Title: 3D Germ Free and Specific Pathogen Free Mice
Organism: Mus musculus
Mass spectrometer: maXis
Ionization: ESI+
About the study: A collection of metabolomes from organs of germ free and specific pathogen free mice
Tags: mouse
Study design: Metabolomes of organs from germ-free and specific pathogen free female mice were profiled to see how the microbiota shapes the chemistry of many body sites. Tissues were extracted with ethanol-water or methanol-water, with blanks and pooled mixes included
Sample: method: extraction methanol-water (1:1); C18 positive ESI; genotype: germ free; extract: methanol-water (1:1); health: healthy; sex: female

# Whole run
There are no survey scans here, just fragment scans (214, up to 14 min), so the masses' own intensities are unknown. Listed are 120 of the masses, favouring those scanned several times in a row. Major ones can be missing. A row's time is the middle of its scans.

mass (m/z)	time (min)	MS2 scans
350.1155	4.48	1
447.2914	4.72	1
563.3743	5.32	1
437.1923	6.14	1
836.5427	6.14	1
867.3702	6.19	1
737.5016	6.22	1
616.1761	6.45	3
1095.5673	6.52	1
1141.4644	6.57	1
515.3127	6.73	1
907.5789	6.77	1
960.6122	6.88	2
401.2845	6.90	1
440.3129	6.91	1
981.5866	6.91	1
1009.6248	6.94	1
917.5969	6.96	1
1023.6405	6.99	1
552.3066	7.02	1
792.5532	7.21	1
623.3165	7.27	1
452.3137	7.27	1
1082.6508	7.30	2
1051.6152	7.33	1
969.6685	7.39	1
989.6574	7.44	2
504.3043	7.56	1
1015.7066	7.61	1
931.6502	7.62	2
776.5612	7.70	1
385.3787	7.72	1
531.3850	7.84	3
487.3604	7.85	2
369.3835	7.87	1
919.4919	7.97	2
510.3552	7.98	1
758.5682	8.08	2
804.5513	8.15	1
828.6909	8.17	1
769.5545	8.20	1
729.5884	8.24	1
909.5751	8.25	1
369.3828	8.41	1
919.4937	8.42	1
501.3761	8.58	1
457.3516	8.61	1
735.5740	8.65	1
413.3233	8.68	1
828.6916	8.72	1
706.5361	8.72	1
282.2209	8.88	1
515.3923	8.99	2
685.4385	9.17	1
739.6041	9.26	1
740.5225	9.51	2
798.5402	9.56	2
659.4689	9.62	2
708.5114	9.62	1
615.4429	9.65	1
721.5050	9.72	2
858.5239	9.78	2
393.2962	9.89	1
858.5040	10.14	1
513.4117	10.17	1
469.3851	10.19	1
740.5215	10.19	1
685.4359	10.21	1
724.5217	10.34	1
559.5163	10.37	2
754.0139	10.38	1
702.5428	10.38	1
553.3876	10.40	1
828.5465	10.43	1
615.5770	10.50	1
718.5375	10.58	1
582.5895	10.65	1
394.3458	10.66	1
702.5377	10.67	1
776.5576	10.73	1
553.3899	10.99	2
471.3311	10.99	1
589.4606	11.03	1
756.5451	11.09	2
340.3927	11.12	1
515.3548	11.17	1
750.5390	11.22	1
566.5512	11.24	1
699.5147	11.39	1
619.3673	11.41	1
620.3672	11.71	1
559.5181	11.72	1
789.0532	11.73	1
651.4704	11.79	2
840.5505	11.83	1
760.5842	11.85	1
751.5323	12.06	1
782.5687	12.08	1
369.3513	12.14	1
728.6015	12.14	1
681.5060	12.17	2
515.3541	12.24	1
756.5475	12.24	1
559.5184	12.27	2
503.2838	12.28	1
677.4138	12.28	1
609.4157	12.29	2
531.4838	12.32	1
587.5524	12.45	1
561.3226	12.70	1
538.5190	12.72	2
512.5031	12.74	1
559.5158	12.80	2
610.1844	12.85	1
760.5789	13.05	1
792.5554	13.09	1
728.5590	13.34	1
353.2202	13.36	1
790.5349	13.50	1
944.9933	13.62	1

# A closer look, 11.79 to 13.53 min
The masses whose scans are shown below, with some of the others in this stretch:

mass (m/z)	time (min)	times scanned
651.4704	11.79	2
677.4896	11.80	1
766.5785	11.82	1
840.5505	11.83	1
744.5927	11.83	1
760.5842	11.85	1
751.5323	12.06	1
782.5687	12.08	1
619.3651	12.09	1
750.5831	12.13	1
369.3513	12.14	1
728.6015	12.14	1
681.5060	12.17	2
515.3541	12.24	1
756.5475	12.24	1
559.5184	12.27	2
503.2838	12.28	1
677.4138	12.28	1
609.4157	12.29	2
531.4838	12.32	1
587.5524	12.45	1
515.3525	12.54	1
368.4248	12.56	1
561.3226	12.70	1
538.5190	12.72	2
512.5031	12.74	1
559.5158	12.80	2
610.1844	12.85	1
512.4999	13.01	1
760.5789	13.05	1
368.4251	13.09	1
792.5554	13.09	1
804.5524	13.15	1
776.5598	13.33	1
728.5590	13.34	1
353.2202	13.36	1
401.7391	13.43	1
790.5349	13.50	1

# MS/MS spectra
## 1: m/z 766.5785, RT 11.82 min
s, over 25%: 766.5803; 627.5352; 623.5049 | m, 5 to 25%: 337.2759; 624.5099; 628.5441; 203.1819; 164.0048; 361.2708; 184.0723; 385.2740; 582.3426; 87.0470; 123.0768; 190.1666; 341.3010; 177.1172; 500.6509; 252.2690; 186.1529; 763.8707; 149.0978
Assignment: Best ion formula, uncertain: C42H81NNaO9+. This ion alone may not settle the call.
Annotated peaks: 252.2690 C17H34N+ | 361.2708 C21H38NaO3+ | 385.2740 C25H37O3+ | 628.5441 C41H72O4+• | 766.5803 C42H81NNaO9+ (precursor)

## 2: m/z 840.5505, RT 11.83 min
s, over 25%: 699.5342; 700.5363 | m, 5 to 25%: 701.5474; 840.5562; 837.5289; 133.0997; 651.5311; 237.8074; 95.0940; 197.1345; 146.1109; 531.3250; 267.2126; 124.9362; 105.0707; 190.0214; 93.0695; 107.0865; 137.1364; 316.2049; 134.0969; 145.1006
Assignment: Best ion formula, uncertain: C49H79NO8P+.
Annotated peaks: 93.0695 C7H9+ | 105.0707 C8H9+ | 107.0865 C8H11+ | 134.0969 C9H12N+ | 145.1006 C11H13+ | 531.3250 C31H48O5P+ | 699.5342 C47H71O4+ | 701.5474 C47H73O4+ | 840.5562 C49H79NO8P+ (precursor)

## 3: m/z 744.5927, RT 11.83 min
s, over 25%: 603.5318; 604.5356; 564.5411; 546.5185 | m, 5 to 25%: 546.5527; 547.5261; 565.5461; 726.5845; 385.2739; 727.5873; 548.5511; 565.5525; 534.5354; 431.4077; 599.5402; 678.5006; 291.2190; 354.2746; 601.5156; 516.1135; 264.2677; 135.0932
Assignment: C42H82NO9+; most likely C42H81NO9 as [M+H]+. No structure assigned. This scan alone may not settle the call.
Annotated peaks: 264.2677 C18H34N+ | 291.2190 C18H29NO2+• | 385.2739 C25H37O3+ | 431.4077 C26H55O4+ | 546.5185 C40H66+• | 547.5261 C40H67+ | 565.5525 C37H73O3+ | 599.5402 C40H71O3+ | 601.5156 C39H69O4+ | 603.5318 C39H71O4+ | 726.5845 C42H80NO8+ (loss of H2O)

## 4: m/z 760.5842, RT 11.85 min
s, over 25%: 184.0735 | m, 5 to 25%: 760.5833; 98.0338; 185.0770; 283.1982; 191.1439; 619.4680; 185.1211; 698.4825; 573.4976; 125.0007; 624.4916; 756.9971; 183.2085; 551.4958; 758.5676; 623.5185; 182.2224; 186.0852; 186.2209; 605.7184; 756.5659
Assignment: phosphatidylcholine; PC 34:1; C42H82NO8P; [M+H]+. Sum composition; the individual chains are not resolved.
Annotated peaks: 125.0007 C2H6O4P+ | 186.2209 C12H28N+ | 191.1439 C13H19O+ | 573.4976 C34H70O4P+ | 619.4680 C34H68O7P+ | 623.5185 C38H72O4P+ | 760.5833 C42H83NO8P+ (precursor)

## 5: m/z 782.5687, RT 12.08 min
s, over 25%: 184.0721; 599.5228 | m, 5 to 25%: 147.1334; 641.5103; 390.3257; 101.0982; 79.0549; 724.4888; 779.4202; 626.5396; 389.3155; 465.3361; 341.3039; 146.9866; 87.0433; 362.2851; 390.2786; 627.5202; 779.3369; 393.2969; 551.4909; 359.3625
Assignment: Likely the lipid PC 36:4 (C44H80NO8P, [M+H]+).
Annotated peaks: 79.0549 C6H7+ | 87.0433 C4H7O2+ | 341.3039 C21H41O3+ | 362.2851 C26H36N+ | 389.3155 C22H46O3P+ | 724.4888 C40H71NO8P+ (loss of C4H10)

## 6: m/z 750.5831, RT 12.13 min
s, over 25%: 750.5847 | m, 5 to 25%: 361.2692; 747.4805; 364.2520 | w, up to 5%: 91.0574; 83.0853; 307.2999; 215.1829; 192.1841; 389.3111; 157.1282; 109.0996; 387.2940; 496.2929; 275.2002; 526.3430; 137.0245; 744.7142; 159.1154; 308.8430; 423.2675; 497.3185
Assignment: The ion is C42H81NNaO8+. This ion alone may not settle the call.

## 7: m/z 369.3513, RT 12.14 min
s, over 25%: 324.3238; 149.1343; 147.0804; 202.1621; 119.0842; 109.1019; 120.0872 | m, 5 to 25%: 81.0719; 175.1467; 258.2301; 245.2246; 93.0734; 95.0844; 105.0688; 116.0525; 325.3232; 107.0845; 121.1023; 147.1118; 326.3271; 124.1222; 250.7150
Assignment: Low-mass fragments fit 147.1118 C6H15N2O2+, 109.1019 C8H13+.

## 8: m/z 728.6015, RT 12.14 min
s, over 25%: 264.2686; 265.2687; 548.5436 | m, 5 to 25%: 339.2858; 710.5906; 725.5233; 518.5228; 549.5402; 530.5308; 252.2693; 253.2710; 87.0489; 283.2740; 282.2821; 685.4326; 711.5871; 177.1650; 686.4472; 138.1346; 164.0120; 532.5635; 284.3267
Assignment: Fragments are those of a hexosylceramide. Mass fits HexCer 18:1;O2/18:0, C42H81NO8, as [M+H]+. Double-bond positions are not determined.
Annotated peaks: 252.2693 C17H34N+ | 264.2686 C18H34N+ | 530.5308 C36H68NO+ | 549.5402 C40H69+ | 710.5906 C42H80NO7+ (loss of H2O)

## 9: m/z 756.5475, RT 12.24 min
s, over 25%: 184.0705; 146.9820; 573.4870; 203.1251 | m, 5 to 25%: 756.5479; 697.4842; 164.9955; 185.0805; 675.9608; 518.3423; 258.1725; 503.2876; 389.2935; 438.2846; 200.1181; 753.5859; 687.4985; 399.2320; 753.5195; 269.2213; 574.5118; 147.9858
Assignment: Best ion formula, uncertain: C40H80NNaO8P+.
Annotated peaks: 146.9820 C2H5NaO4P+ | 185.0805 C9H13O4+ | 687.4985 C38H72O8P+ | 756.5479 C40H80NNaO8P+ (precursor)

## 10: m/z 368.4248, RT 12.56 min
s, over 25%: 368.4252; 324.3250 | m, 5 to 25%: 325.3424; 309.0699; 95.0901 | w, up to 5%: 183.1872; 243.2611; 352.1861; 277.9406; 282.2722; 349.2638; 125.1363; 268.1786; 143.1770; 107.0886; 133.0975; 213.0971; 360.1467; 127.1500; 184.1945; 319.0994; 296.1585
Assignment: Best ion formula, uncertain: C25H54N+. This scan alone may not settle the call.

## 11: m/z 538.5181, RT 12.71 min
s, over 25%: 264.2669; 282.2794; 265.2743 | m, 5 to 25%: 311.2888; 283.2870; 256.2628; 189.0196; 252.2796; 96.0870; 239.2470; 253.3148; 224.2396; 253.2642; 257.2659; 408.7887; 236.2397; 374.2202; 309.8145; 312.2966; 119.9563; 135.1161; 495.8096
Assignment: Level 3: Cer 18:1;O2/16:0 | C34H67NO3 | [M+H]+. Double-bond positions are not determined.
Annotated peaks: 135.1161 C10H15+ | 256.2628 C16H34NO+ | 264.2669 C18H34N+ | 282.2794 C18H36NO+

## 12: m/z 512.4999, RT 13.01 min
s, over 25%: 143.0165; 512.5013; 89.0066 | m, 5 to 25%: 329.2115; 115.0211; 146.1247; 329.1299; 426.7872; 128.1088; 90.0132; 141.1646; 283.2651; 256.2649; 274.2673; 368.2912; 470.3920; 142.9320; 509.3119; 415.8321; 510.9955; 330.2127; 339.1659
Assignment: Low-mass fragments fit 141.1646 C10H21+.

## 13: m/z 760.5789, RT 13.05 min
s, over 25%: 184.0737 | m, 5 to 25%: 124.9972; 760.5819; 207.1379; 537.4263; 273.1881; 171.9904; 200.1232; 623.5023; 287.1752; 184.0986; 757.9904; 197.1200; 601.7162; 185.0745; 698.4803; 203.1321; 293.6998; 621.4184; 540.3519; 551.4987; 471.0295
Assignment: Tentatively the lipid PC 34:1 (C42H82NO8P, [M+H]+). This scan alone may not settle the call.
Annotated peaks: 207.1379 C13H19O2+ | 537.4263 C29H62O6P+ | 760.5819 C42H83NO8P+ (precursor)

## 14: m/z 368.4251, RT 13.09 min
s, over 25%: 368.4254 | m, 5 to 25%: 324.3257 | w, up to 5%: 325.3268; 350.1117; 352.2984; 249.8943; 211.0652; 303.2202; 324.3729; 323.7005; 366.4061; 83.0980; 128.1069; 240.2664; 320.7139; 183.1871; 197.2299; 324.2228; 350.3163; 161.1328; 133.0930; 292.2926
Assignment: Best ion formula, uncertain: C25H54N+. This scan alone may not settle the call.

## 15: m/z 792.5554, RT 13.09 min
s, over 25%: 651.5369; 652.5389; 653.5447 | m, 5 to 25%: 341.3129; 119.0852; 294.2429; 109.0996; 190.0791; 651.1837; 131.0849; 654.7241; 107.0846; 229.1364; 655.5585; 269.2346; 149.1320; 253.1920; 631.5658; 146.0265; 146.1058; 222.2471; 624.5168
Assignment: PE 40:6, C45H78NO8P, [M+H]+; phosphatidylethanolamine by its class-specific fragments.
Annotated peaks: 107.0846 C8H11+ | 119.0852 C9H11+ | 131.0849 C10H11+ | 149.1320 C11H17+ | 253.1920 C12H30O3P+ | 294.2429 C18H32NO2+ | 631.5658 C41H75O4+ | 651.5369 C43H71O4+

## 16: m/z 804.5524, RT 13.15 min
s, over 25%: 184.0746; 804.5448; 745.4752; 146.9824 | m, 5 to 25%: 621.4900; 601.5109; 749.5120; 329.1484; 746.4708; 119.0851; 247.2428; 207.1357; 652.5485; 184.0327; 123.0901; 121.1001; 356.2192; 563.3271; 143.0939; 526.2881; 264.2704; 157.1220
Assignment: Likely the lipid PC 38:7 (C46H78NO8P, [M+H]+).
Annotated peaks: 119.0851 C9H11+ | 157.1220 C9H17O2+ | 247.2428 C18H31+ | 356.2192 C15H35NO6P+ | 621.4900 C41H65O4+ | 746.4708 C42H69NO8P+ (loss of C4H10) | 749.5120 C43H74O8P+ (loss of C3H5N) | 804.5448 C46H79NO8P+ (precursor)

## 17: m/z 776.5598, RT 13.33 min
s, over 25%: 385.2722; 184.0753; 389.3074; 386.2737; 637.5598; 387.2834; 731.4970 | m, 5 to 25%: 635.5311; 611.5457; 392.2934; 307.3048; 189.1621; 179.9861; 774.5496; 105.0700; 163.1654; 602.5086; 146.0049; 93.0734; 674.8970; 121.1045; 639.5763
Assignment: Best ion formula, uncertain: C45H79NO7P+.
Annotated peaks: 105.0700 C8H9+ | 731.4970 C43H72O7P+ (loss of C2H7N)

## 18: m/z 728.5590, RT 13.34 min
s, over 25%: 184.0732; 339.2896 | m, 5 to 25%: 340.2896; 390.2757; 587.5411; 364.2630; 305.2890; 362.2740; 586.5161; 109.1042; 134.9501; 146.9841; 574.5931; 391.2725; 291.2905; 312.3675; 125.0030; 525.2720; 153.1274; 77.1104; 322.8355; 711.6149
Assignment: Best ion formula, uncertain: C41H79NO7P+. Class: Glycerophospholipids.
Annotated peaks: 146.9841 C4H4O4P+ | 153.1274 C10H17O+ | 339.2896 C21H39O3+ | 390.2757 C20H41NO4P+ | 574.5931 C39H76NO+ | 587.5411 C39H71O3+

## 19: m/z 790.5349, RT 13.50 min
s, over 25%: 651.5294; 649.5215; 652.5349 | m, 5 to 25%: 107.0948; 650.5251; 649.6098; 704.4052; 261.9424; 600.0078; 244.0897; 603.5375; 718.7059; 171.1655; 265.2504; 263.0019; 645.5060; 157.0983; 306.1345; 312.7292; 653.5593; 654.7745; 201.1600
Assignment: Lipid: PE 40:7 (C45H76NO8P, [M+H]+). Sum composition; the individual chains are not resolved.
Annotated peaks: 306.1345 C16H20NO5+ | 649.5215 C43H69O4+

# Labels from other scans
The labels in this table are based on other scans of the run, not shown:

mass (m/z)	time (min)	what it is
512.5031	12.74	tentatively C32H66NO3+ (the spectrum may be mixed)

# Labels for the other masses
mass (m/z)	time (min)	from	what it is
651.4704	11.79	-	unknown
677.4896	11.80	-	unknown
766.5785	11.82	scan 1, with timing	probably [M+Na]+ of the molecule that gives 744.5927 (C42H81NO9)
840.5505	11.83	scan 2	tentatively C49H79NO8P+
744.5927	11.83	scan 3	probably C42H81NO9 [M+H]+
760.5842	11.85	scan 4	PC 34:1, C42H82NO8P [M+H]+
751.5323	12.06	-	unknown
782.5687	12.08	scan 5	likely PC 36:4, C44H80NO8P [M+H]+
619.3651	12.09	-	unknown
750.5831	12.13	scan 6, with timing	probably [M+Na]+ of the molecule that gives 728.6015 (HexCer 18:1;O2/18:0)
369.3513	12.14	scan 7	unknown
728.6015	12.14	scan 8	HexCer 18:1;O2/18:0, C42H81NO8 [M+H]+
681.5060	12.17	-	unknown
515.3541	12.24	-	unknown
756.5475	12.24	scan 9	tentatively C40H80NNaO8P+
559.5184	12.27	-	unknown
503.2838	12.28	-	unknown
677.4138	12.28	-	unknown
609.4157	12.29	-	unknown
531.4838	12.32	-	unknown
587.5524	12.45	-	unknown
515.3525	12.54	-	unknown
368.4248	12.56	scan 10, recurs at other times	tentatively C25H54N+ (perhaps background, or a peak's tail)
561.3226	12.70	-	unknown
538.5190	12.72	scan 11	Cer 18:1;O2/16:0, C34H67NO3 [M+H]+
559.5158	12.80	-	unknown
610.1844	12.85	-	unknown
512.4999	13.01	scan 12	unknown
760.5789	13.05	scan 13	tentatively PC 34:1, C42H82NO8P [M+H]+
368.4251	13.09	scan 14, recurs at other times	tentatively C25H54N+ (perhaps background, or a peak's tail)
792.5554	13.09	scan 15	PE 40:6, C45H78NO8P [M+H]+
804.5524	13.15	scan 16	likely PC 38:7, C46H78NO8P [M+H]+
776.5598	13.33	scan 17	tentatively C45H79NO7P+
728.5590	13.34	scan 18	tentatively C41H79NO7P+
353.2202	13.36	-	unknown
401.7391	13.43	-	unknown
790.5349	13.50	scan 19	PE 40:7, C45H76NO8P [M+H]+

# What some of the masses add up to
- At 11.83 min, 2 masses probably come from one molecule, C42H81NO9: 744.5927 [M+H]+ and 766.5785 [M+Na]+.
- At 12.14 min, 2 masses probably come from one molecule, HexCer 18:1;O2/18:0 (C42H81NO8): 728.6015 [M+H]+ and 750.5831 [M+Na]+.